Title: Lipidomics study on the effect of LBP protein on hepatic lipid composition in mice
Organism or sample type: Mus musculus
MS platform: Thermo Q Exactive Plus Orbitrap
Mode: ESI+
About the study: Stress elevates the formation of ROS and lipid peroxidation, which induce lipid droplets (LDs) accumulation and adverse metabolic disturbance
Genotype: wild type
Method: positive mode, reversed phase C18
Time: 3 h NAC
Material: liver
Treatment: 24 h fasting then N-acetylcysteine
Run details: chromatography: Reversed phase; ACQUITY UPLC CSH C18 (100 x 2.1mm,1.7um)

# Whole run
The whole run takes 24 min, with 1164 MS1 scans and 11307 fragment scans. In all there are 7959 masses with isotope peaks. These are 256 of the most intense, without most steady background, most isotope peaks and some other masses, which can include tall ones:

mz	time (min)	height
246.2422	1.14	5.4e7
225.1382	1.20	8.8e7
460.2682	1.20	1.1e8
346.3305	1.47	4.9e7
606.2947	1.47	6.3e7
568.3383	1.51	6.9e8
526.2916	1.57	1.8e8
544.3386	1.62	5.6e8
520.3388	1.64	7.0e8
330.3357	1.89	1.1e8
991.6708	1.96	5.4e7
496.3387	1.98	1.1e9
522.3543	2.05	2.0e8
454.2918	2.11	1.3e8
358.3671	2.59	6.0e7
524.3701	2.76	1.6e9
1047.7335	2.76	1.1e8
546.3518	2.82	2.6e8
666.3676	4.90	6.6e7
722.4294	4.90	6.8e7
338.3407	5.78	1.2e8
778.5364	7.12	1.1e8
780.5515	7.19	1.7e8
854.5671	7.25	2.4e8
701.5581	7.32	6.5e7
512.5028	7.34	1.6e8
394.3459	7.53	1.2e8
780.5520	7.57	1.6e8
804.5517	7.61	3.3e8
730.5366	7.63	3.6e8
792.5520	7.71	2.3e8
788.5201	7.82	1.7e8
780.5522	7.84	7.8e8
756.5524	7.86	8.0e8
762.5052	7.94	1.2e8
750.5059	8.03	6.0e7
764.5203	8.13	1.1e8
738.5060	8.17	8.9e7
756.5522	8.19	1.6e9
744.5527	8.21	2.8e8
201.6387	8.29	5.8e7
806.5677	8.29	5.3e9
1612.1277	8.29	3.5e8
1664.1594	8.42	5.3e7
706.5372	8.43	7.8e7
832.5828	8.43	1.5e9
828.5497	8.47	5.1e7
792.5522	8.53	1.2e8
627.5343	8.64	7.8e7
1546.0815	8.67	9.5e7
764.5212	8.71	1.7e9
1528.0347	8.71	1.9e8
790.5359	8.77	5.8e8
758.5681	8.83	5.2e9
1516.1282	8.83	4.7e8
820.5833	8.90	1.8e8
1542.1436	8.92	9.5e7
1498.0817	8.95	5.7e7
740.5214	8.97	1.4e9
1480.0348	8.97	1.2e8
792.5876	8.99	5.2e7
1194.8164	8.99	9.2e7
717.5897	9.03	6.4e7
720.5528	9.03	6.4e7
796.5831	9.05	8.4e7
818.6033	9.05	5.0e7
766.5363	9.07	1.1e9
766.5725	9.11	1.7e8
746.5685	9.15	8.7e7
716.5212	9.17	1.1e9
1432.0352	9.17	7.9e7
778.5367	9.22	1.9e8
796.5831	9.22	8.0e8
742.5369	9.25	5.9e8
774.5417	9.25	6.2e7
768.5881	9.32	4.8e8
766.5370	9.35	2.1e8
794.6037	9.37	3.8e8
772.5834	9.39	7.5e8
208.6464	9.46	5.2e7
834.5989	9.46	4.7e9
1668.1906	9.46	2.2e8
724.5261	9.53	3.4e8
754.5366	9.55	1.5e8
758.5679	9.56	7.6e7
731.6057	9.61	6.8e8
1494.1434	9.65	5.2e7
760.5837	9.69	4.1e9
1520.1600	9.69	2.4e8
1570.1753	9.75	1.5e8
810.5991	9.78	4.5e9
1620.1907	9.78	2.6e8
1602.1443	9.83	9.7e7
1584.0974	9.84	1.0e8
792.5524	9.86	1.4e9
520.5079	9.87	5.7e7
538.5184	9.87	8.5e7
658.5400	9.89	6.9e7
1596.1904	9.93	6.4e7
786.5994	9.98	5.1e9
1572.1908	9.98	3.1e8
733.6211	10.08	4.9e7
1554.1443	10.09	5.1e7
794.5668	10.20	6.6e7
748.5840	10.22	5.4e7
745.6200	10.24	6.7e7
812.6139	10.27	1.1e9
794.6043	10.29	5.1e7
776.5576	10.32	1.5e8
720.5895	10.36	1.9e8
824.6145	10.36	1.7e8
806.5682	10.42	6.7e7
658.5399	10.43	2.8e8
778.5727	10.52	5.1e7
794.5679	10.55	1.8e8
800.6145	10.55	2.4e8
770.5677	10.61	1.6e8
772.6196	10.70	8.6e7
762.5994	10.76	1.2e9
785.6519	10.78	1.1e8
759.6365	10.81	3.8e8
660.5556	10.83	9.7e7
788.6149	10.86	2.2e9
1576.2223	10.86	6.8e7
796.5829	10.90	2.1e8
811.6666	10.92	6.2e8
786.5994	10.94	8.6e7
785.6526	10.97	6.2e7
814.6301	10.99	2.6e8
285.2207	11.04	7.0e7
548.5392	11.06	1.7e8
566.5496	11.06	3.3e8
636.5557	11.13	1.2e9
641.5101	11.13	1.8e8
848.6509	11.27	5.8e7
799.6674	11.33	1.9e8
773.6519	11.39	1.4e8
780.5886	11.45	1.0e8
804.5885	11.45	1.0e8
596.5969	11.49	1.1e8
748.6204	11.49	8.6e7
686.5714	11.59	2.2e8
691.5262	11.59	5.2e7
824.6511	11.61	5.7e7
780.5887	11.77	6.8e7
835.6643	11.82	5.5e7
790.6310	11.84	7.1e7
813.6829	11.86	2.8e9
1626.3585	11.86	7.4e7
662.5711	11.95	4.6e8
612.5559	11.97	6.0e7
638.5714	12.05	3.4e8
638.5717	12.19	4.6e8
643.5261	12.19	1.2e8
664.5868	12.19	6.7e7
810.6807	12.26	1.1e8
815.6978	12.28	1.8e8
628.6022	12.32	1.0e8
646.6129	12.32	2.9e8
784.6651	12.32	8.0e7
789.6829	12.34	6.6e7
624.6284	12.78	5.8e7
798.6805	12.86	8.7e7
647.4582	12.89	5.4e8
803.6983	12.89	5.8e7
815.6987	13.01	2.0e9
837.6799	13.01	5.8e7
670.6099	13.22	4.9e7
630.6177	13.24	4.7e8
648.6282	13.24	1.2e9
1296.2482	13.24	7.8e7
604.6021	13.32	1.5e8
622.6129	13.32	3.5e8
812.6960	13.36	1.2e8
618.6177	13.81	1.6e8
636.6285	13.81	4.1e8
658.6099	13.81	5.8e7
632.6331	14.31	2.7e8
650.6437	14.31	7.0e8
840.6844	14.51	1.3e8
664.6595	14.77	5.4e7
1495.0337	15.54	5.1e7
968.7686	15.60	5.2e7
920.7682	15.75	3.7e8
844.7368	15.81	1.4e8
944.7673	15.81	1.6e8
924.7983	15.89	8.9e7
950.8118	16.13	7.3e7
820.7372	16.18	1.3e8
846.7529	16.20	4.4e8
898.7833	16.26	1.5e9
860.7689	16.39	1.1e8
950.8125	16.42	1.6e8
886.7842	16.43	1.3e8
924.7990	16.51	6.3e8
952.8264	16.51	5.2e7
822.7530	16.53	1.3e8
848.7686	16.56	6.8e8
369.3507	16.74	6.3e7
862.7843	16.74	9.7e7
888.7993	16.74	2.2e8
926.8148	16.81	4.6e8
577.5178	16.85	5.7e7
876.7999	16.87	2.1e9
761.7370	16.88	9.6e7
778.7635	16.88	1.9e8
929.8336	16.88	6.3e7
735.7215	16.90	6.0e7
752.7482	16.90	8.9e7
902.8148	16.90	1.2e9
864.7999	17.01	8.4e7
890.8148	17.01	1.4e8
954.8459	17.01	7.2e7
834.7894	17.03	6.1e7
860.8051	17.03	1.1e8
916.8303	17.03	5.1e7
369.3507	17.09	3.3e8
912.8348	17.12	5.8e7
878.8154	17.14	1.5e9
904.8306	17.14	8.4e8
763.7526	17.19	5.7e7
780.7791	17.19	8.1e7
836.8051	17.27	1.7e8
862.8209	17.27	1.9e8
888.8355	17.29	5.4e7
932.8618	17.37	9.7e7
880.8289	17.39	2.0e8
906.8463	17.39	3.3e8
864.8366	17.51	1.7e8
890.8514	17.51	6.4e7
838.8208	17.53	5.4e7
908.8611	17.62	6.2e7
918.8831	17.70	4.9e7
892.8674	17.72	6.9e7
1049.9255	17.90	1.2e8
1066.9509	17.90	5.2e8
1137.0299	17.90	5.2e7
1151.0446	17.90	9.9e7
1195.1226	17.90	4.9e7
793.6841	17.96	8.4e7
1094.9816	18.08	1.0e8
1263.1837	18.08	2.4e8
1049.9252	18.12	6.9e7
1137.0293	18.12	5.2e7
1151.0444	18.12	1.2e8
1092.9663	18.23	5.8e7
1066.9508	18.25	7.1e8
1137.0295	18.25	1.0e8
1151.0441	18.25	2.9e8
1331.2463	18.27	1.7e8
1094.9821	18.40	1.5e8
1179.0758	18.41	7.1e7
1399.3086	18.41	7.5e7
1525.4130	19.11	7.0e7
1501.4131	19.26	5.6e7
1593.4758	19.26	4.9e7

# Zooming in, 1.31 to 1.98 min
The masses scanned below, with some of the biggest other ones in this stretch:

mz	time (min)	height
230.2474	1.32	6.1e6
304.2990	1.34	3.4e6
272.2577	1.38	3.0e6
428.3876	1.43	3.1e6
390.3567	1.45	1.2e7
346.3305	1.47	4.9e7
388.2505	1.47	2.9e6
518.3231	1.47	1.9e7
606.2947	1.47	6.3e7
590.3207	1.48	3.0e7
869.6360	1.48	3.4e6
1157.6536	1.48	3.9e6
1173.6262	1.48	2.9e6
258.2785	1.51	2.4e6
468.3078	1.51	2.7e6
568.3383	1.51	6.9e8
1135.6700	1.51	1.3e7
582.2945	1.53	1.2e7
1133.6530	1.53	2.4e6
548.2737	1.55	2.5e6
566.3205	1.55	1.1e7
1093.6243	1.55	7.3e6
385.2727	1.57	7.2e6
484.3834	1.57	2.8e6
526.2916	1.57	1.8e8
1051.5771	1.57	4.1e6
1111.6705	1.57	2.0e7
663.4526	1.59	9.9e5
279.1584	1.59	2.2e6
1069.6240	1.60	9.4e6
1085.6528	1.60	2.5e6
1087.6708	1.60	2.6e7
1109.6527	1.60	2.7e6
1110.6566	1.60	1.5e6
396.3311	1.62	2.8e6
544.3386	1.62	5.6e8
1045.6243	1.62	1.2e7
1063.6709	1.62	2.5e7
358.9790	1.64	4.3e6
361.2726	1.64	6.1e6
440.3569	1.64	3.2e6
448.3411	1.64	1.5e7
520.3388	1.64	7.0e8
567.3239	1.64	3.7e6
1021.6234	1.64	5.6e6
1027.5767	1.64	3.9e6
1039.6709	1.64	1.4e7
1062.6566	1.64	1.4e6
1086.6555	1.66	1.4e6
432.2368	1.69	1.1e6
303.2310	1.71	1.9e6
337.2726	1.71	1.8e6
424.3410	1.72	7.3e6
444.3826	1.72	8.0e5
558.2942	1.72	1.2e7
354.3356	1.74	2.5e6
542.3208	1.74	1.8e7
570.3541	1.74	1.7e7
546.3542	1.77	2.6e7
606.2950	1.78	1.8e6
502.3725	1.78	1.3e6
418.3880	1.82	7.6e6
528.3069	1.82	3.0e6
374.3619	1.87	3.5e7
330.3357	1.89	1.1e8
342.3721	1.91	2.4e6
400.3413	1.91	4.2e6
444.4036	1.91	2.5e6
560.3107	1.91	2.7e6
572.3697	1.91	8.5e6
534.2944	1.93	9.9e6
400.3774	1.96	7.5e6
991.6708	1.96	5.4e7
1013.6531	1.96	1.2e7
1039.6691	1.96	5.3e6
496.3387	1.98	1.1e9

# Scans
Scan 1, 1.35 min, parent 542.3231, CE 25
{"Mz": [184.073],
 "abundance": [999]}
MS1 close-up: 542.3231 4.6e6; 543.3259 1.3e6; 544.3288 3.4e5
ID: Level 3: LPC 20:5 | C28H48NO7P | [M+H]+. The chain is known only by its carbons and double bonds.
Peaks:
- m/z 184.073 C5H15NO4P+

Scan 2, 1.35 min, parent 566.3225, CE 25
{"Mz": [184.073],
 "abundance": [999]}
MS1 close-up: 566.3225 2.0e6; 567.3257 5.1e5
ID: Tentatively the lipid PC 22:5 (C30H50NO8P, [M+H-H2O]+). Estimated probability 0.50.
Peaks:
- m/z 184.073 C5H15NO4P+

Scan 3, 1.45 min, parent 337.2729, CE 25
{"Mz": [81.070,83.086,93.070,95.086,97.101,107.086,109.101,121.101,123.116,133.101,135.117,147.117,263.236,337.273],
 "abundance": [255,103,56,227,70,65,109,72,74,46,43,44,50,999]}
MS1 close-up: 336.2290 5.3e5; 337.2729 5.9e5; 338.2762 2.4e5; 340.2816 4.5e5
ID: Likely formula C21H38O4 ([M+H-H2O]+, ion C21H37O3+). Estimated probability 0.88.
Peaks:
- m/z 81.070 C6H9+
- m/z 83.086 C6H11+
- m/z 93.070 C7H9+
- m/z 95.086 C7H11+
- m/z 97.101 C7H13+
- m/z 107.086 C8H11+
- m/z 109.101 C8H13+
- m/z 121.101 C9H13+
- m/z 123.116 C9H15+
- m/z 133.101 C10H13+
- m/z 135.117 C10H15+
- m/z 147.117 C11H15+
- m/z 263.236 C18H31O+ (C3H6O2 lost)
- m/z 337.273 C21H37O3+ (precursor)

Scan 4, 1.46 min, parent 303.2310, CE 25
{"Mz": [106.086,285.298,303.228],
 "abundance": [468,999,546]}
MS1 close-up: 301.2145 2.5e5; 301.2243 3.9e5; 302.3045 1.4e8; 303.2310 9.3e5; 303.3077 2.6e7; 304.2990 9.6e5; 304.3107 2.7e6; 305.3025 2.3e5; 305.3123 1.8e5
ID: Best ion formula, uncertain: C20H31O2+. A better scan would help confirm this. The spectrum may be mixed.

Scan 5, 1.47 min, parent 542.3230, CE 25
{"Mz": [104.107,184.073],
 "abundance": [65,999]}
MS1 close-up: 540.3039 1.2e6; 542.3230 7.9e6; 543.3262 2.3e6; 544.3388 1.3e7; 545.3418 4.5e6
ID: LPC 20:5, C28H48NO7P, [M+H]+; lysophosphatidylcholine by its class-specific fragments. The chain is known only by its carbons and double bonds.
Peaks:
- m/z 104.107 C5H14NO+
- m/z 184.073 C5H15NO4P+

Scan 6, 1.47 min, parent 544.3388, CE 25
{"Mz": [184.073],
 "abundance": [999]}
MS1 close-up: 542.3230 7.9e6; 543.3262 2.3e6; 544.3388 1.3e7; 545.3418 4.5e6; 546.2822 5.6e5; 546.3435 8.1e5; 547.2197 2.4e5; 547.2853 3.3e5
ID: Likely formula C28H50NO7P ([M+H]+, ion C28H51NO7P+). Estimated probability 0.97.
Peaks:
- m/z 184.073 C5H15NO4P+

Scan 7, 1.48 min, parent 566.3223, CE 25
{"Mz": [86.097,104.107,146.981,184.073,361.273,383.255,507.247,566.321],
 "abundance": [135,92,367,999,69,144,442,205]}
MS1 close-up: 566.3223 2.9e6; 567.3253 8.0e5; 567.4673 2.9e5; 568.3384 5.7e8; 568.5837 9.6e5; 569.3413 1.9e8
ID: The ion is C28H50NNaO7P+. Estimated probability 1.00.
Peaks:
- m/z 86.097 C5H12N+
- m/z 104.107 C5H14NO+
- m/z 146.981 C2H5NaO4P+
- m/z 507.247 C25H41NaO7P+ (C3H9N lost)
- m/z 566.321 C28H50NNaO7P+ (precursor)

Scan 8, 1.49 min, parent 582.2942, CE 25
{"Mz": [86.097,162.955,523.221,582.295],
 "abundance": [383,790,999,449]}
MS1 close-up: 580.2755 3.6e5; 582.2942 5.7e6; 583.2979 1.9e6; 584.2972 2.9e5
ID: Appears at about the same time as scan 7, and the two masses fit one molecule, C28H50NO7P, as [M+Na]+ there and [M+K]+ here. So this ion is probably C28H50KNO7P+.
Peaks:
- m/z 86.097 C5H12N+
- m/z 162.955 C2H5KO4P+
- m/z 523.221 C25H41KO7P+ (C3H9N lost)
- m/z 582.295 C28H50KNO7P+ (precursor)

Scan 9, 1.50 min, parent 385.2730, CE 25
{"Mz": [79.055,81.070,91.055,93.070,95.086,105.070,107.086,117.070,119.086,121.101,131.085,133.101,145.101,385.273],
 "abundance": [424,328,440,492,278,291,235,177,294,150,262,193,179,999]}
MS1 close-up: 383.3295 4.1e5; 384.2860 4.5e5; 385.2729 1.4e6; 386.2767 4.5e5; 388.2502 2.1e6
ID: The ion is C25H37O3+. Estimated probability 1.00.
Peaks:
- m/z 79.055 C6H7+
- m/z 81.070 C6H9+
- m/z 91.055 C7H7+
- m/z 93.070 C7H9+
- m/z 95.086 C7H11+
- m/z 105.070 C8H9+
- m/z 107.086 C8H11+
- m/z 117.070 C9H9+
- m/z 119.086 C9H11+
- m/z 121.101 C9H13+
- m/z 131.085 C10H11+
- m/z 133.101 C10H13+
- m/z 145.101 C11H13+
- m/z 385.273 C25H37O3+ (precursor)

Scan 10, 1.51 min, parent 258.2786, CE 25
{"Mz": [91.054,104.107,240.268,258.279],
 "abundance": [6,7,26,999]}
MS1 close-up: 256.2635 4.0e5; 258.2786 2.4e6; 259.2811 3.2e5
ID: The ion is C16H36NO+.

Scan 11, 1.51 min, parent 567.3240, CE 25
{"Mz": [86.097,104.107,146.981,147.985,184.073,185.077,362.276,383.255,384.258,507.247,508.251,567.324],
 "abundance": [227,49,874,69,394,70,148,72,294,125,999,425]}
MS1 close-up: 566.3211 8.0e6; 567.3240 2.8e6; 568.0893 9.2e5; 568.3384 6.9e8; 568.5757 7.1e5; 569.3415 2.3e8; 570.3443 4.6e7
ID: The ion is C28H50NNaO7P+. What was isolated is the M+1 isotope of that ion. Estimated probability 0.98.

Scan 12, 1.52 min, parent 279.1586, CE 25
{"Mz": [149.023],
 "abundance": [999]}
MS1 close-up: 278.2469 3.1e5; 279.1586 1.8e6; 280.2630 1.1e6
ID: Likely formula C16H22O4 ([M+H]+, ion C16H23O4+). Estimated probability 0.99.
Peaks:
- m/z 149.023 C8H5O3+

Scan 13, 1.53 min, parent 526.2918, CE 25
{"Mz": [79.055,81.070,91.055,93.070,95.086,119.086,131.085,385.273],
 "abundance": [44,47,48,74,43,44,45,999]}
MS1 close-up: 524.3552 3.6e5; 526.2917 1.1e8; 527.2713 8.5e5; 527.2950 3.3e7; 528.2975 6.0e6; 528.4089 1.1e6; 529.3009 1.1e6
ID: [M+H]+ of LPE 22:6, C27H44NO7P (rule-based lipid annotation). The chain is known only by its carbons and double bonds.
Peaks:
- m/z 79.055 C6H7+
- m/z 81.070 C6H9+
- m/z 91.055 C7H7+
- m/z 93.070 C7H9+
- m/z 95.086 C7H11+
- m/z 119.086 C9H11+
- m/z 131.085 C10H11+

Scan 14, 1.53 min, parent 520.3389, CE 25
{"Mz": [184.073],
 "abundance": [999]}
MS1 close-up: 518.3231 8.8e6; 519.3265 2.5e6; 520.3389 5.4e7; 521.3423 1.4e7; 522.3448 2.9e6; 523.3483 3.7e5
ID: The ion is C26H51NO7P+. Estimated probability 1.00.
Peaks:
- m/z 184.073 C5H15NO4P+

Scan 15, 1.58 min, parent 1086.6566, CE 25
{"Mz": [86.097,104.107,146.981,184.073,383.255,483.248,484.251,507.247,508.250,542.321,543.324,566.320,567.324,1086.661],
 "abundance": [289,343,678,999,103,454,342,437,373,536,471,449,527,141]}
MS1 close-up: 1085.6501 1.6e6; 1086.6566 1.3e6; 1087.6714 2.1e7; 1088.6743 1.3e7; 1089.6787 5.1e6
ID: By mass alone: 104.107 C5H14NO+, 86.097 C5H12N+. Often a marker: 104.107 (choline); isomers are possible.

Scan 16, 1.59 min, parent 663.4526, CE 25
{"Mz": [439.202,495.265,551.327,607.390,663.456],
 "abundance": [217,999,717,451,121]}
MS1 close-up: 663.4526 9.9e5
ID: Level 2: Tris(2,4-di-tert-butylphenyl)phosphate | C42H63O4P | [M+H]+ | CC(C)(C)c1ccc(OP(=O)(Oc2ccc(C(C)(C)C)cc2C(C)(C)C)Oc2ccc(C(C)(C)C)cc2C(C)(C)C)c(C(C)(C)C)c1.
Peaks:
- m/z 495.265 C30H40O4P+
- m/z 551.327 C34H48O4P+
- m/z 607.390 C38H56O4P+ (C4H8 lost)
- m/z 663.456 C42H64O4P+ (precursor)

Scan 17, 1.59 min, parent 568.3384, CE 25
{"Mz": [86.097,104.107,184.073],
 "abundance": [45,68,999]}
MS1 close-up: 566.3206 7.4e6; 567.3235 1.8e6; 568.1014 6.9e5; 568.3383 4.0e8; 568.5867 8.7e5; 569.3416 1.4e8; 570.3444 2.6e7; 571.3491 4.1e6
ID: Lipid: LPC 22:6 (C30H50NO7P, [M+H]+).
Peaks:
- m/z 86.097 C5H12N+
- m/z 104.107 C5H14NO+
- m/z 184.073 C5H15NO4P+

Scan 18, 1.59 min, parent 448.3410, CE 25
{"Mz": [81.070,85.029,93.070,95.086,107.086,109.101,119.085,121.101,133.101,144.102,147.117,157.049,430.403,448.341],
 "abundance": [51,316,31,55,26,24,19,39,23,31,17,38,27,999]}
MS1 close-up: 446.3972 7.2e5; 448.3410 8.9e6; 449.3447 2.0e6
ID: acylcarnitine; CAR 20:4; C27H45NO4; [M+H]+. The chain is known only by its carbons and double bonds.
Peaks:
- m/z 81.070 C6H9+
- m/z 85.029 C4H5O2+
- m/z 93.070 C7H9+
- m/z 95.086 C7H11+
- m/z 107.086 C8H11+
- m/z 109.101 C8H13+
- m/z 119.085 C9H11+
- m/z 121.101 C9H13+
- m/z 133.101 C10H13+
- m/z 144.102 C7H14NO2+
- m/z 147.117 C11H15+
- m/z 157.049 C7H9O4+
- m/z 448.341 C27H46NO4+ (precursor)

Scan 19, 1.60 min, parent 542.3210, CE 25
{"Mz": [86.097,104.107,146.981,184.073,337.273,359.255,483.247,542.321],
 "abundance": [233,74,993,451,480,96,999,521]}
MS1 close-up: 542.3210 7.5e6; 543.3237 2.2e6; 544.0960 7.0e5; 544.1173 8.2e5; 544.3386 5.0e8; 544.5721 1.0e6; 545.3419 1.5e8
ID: Likely formula C26H50NO7P ([M+Na]+, ion C26H50NNaO7P+). Estimated probability 0.97.
Peaks:
- m/z 86.097 C5H12N+
- m/z 104.107 C5H14NO+
- m/z 146.981 C2H5NaO4P+
- m/z 337.273 C19H38NaO3+
- m/z 359.255 C21H36NaO3+
- m/z 483.247 C23H41NaO7P+ (C3H9N lost)
- m/z 542.321 C26H50NNaO7P+ (precursor)

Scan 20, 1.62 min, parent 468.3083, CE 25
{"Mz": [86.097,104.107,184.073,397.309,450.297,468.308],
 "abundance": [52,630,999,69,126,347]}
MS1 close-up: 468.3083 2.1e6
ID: Level 3: LPC 14:0 | C22H46NO7P | [M+H]+.
Peaks:
- m/z 86.097 C5H12N+
- m/z 104.107 C5H14NO+
- m/z 184.073 C5H15NO4P+
- m/z 397.309 C20H46O5P+ (C2HNO2 lost)
- m/z 450.297 C22H45NO6P+ (H2O lost)
- m/z 468.308 C22H47NO7P+ (precursor)

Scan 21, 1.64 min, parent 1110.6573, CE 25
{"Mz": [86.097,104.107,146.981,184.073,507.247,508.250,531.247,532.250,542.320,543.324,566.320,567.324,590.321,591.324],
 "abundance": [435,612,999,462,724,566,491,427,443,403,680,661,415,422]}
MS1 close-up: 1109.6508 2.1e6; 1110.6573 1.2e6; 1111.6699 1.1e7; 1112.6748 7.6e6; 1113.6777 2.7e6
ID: Best ion formula, uncertain: C56H100N2NaO14P2+. What was isolated is the M+1 isotope of that ion. Estimated probability 0.81.

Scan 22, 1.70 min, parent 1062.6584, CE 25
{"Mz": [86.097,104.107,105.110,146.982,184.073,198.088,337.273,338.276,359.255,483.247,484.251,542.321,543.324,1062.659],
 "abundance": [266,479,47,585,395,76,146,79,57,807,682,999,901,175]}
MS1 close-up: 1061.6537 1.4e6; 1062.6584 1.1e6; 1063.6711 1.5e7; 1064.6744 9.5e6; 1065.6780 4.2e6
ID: Best ion formula, uncertain: C52H100N2NaO14P2+. What was isolated is the M+1 isotope of that ion. Estimated probability 0.89.

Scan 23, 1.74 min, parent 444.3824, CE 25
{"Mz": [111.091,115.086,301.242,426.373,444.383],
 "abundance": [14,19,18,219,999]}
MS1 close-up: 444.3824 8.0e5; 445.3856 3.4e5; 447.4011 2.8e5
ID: Precursor loses H2O to 426.373. Formula candidates: C29H50NO2+, score 0.93. Top candidate: [M+H]+ of C29H49NO2.

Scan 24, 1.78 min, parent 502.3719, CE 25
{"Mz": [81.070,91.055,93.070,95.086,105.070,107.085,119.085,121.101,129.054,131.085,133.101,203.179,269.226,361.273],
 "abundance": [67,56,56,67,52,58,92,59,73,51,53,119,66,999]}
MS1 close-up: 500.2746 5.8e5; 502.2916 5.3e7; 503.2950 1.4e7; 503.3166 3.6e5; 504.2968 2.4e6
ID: By mass alone: 133.101 C10H13+, 131.085 C10H11+, 121.101 C9H13+, 119.085 C9H11+, 107.085 C8H11+, 105.070 C8H9+, 95.086 C7H11+, 93.070 C7H9+, 91.055 C7H7+, 81.070 C6H9+. The spectrum may be mixed.

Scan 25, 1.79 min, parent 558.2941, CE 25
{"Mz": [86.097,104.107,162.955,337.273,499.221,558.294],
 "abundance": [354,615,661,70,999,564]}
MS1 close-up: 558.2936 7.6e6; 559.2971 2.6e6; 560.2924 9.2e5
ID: Appears at about the same time as scan 19, and together they fit one molecule, C26H50NO7P, as [M+Na]+ there and [M+K]+ here. Likely the lipid LPC 18:2 (C26H50NO7P, [M+K]+). Estimated probability 0.80.
Peaks:
- m/z 86.097 C5H12N+
- m/z 104.107 C5H14NO+
- m/z 162.955 C2H5KO4P+
- m/z 337.273 C21H37O3+
- m/z 499.221 C23H41KO7P+ (C3H9N lost)
- m/z 558.294 C26H50KNO7P+ (precursor)

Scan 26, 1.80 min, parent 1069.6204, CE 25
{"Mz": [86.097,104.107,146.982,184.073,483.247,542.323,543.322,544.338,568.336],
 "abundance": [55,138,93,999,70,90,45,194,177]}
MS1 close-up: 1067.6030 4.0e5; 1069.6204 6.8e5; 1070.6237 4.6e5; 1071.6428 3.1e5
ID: By mass alone: 104.107 C5H14NO+, 86.097 C5H12N+.

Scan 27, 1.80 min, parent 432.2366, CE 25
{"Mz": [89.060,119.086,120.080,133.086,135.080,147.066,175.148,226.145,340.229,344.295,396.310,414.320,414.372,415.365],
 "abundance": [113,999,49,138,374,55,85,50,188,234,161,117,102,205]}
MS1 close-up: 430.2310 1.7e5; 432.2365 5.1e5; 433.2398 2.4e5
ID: Likely formula C24H30O6 ([M+NH4]+, ion C24H34NO6+). A better scan would help confirm this. Estimated probability 0.77.
Peaks:
- m/z 119.086 C9H11+
- m/z 135.080 C9H11O+
- m/z 147.066 C6H11O4+
- m/z 175.148 C13H19+
- m/z 226.145 C12H20NO3+
- m/z 340.229 C22H30NO2+ (C2H4O4 lost)

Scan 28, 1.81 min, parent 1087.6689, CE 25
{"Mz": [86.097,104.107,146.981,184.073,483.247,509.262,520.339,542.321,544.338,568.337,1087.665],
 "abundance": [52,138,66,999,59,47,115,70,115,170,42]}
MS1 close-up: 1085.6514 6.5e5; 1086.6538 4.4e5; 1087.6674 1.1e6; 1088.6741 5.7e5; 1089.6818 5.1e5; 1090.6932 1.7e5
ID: This mass peaks at the same time as that of scan 6, and the two masses fit one molecule, C28H50NO7P, as [M+H]+ there and [2M+H]+ here. The ion is then C56H101N2O14P2+.
Peaks:
- m/z 86.097 C5H12N+
- m/z 104.107 C5H14NO+
- m/z 184.073 C5H15NO4P+
- m/z 1087.665 C56H101N2O14P2+ (precursor)

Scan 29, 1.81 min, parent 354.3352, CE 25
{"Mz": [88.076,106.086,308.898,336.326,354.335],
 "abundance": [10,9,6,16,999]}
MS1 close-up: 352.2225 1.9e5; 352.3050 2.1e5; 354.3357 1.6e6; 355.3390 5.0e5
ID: The ion is C22H44NO2+. A better scan would help confirm this. Estimated probability 0.97.
Peaks:
- m/z 88.076 C4H10NO+
- m/z 106.086 C4H12NO2+
- m/z 336.326 C22H42NO+ (H2O lost)
- m/z 354.335 C22H44NO2+ (precursor)

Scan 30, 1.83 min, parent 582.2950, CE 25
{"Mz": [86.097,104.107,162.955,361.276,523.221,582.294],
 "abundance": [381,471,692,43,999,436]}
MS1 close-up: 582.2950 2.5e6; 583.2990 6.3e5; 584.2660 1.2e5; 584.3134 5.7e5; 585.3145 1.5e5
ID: This mass peaks at the same time as that of scan 7, and the two masses fit one molecule, C28H50NO7P, as [M+Na]+ there and [M+K]+ here. That would make the ion C28H50KNO7P+.
Peaks:
- m/z 86.097 C5H12N+
- m/z 104.107 C5H14NO+
- m/z 162.955 C2H5KO4P+
- m/z 361.276 C23H37O3+
- m/z 523.221 C25H41KO7P+ (C3H9N lost)
- m/z 582.294 C28H50KNO7P+ (precursor)

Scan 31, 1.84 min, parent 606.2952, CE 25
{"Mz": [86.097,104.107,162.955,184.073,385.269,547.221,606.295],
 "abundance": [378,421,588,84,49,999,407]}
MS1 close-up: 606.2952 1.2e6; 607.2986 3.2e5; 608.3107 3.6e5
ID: Likely the lipid LPC 22:6 (C30H50NO7P, [M+K]+). This ion alone may not settle the call. Estimated probability 0.73.
Peaks:
- m/z 86.097 C5H12N+
- m/z 104.107 C5H14NO+
- m/z 162.955 C2H5KO4P+
- m/z 547.221 C27H41KO7P+ (C3H9N lost)
- m/z 606.295 C30H50KNO7P+ (precursor)

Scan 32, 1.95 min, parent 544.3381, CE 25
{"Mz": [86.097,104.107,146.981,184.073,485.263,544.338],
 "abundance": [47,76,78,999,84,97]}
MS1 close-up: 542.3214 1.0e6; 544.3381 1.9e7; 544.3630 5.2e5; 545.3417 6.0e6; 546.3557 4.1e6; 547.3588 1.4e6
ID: This mass peaks at the same time as that of scan 7, and together they fit one molecule, C28H50NO7P, as [M+Na]+ there and [M+H]+ here. Likely the lipid LPC 20:4 (C28H50NO7P, [M+H]+). Estimated probability 0.89.
Peaks:
- m/z 86.097 C5H12N+
- m/z 104.107 C5H14NO+
- m/z 184.073 C5H15NO4P+
- m/z 544.338 C28H51NO7P+ (precursor)

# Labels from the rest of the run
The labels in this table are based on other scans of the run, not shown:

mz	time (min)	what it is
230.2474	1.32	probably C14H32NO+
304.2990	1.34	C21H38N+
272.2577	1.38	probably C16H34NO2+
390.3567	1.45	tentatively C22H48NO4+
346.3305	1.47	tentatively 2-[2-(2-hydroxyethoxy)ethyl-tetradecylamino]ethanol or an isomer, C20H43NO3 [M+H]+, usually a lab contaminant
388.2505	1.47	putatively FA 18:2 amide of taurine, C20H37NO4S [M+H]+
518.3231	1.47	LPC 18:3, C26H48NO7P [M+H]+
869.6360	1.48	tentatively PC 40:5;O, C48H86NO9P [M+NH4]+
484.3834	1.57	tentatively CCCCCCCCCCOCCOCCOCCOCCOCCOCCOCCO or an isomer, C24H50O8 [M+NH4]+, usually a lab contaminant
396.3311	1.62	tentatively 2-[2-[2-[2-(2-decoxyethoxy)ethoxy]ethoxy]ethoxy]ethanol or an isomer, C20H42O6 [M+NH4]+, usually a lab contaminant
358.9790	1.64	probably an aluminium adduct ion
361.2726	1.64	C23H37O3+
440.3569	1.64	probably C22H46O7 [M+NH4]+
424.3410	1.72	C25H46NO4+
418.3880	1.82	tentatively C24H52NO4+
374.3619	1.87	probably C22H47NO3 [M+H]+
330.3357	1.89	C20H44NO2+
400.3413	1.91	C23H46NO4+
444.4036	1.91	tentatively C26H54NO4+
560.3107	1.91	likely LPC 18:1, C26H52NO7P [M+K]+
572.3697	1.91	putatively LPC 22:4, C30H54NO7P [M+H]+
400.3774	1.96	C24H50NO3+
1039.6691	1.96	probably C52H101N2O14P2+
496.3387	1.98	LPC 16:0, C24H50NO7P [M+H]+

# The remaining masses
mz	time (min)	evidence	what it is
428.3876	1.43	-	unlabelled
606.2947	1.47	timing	probably [M+K]+ of the molecule that gives 568.3383 (LPC 22:6)
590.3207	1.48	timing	probably [M+Na]+ of the molecule that gives 568.3383 (LPC 22:6)
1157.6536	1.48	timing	probably [2M+Na]+ of the molecule that gives 568.3383 (LPC 22:6)
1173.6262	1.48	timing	probably [2M+K]+ of the molecule that gives 568.3383 (LPC 22:6)
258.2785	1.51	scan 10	probably C16H36NO+
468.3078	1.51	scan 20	LPC 14:0, C22H46NO7P [M+H]+
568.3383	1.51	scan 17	LPC 22:6, C30H50NO7P [M+H]+
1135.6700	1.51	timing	probably [2M+H]+ of the molecule that gives 568.3383 (LPC 22:6)
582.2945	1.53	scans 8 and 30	probably C28H50NO7P [M+K]+
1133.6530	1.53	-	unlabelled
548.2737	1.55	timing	probably [M+Na]+ of the molecule that gives 526.2916 (LPE 22:6)
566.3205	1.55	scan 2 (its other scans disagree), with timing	tentatively PC 22:5, C30H50NO8P [M+H-H2O]+, though it may just be [M+Na]+ of the molecule that gives 582.2945 (C28H50NO7P)
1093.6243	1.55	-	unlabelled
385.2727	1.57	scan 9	C25H37O3+
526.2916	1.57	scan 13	LPE 22:6, C27H44NO7P [M+H]+
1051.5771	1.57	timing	probably [2M+H]+ of the molecule that gives 526.2916 (LPE 22:6)
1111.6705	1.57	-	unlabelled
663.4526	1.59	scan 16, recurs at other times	putatively Tris(2,4-di-tert-butylphenyl)phosphate, C42H63O4P [M+H]+, usually a lab contaminant (perhaps background, or a peak's tail)
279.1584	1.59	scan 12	probably C16H22O4 [M+H]+
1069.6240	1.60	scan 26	unlabelled
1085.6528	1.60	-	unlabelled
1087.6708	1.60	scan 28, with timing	probably [2M+H]+ of the molecule that gives 544.3386 (likely LPC 20:4)
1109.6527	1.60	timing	probably [2M+Na]+ of the molecule that gives 544.3386 (likely LPC 20:4)
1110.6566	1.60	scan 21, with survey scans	probably an isotope peak of 1109.6527
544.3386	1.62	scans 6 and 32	likely LPC 20:4, C28H50NO7P [M+H]+
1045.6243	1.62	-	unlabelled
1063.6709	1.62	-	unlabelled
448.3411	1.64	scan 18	CAR 20:4, C27H45NO4 [M+H]+
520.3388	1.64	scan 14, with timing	probably [M+H]+ of the molecule that gives 558.2942 (likely LPC 18:2)
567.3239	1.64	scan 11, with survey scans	probably an isotope peak of 566.3205
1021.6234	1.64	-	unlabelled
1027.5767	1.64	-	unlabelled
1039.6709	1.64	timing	probably [2M+H]+ of the molecule that gives 558.2942 (likely LPC 18:2)
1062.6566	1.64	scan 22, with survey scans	probably an isotope peak of 1061.6536
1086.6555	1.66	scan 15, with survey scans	probably an isotope peak of 1085.6528
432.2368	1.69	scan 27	probably C24H30O6 [M+NH4]+
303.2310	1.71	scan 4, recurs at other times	tentatively C20H31O2+ (the spectrum may be mixed) (perhaps background, or a peak's tail)
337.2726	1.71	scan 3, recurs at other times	probably C21H38O4 [M+H-H2O]+ (perhaps background, or a peak's tail)
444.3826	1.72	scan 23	unlabelled
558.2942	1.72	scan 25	likely LPC 18:2, C26H50NO7P [M+K]+
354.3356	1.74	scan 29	probably C22H44NO2+
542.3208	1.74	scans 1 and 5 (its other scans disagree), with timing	LPC 20:5, C28H48NO7P [M+H]+, though it may just be [M+Na]+ of the molecule that gives 558.2942 (likely LPC 18:2)
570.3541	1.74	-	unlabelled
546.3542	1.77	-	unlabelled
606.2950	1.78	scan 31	likely LPC 22:6, C30H50NO7P [M+K]+
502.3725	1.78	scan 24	unlabelled
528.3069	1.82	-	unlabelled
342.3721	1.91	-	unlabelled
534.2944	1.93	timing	probably [M+K]+ of the molecule that gives 496.3387 (LPC 16:0)
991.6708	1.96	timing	probably [2M+H]+ of the molecule that gives 496.3387 (LPC 16:0)
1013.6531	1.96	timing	probably [2M+Na]+ of the molecule that gives 496.3387 (LPC 16:0)

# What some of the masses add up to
- At 1.51 min, 6 masses probably come from one molecule, LPC 22:6 (C30H50NO7P): 568.3383 [M+H]+, 590.3207 [M+Na]+, 606.2947 [M+K]+, 1135.6700 [2M+H]+, 1157.6536 [2M+Na]+ and 1173.6262 [2M+K]+.
- At 1.57 min, 3 masses probably come from one molecule, LPE 22:6 (C27H44NO7P): 526.2916 [M+H]+, 548.2737 [M+Na]+ and 1051.5771 [2M+H]+.
- At 1.62 min, 3 masses probably come from one molecule, likely LPC 20:4 (C28H50NO7P): 544.3386 [M+H]+, 1087.6708 [2M+H]+ and 1109.6527 [2M+Na]+.
- At 1.72 min, 3 masses probably come from one molecule, likely LPC 18:2 (C26H50NO7P): 558.2942 [M+K]+, 520.3388 [M+H]+ and 1039.6709 [2M+H]+.
- At 1.98 min, 4 masses probably come from one molecule, LPC 16:0 (C24H50NO7P): 496.3387 [M+H]+, 534.2944 [M+K]+, 991.6708 [2M+H]+ and 1013.6531 [2M+Na]+.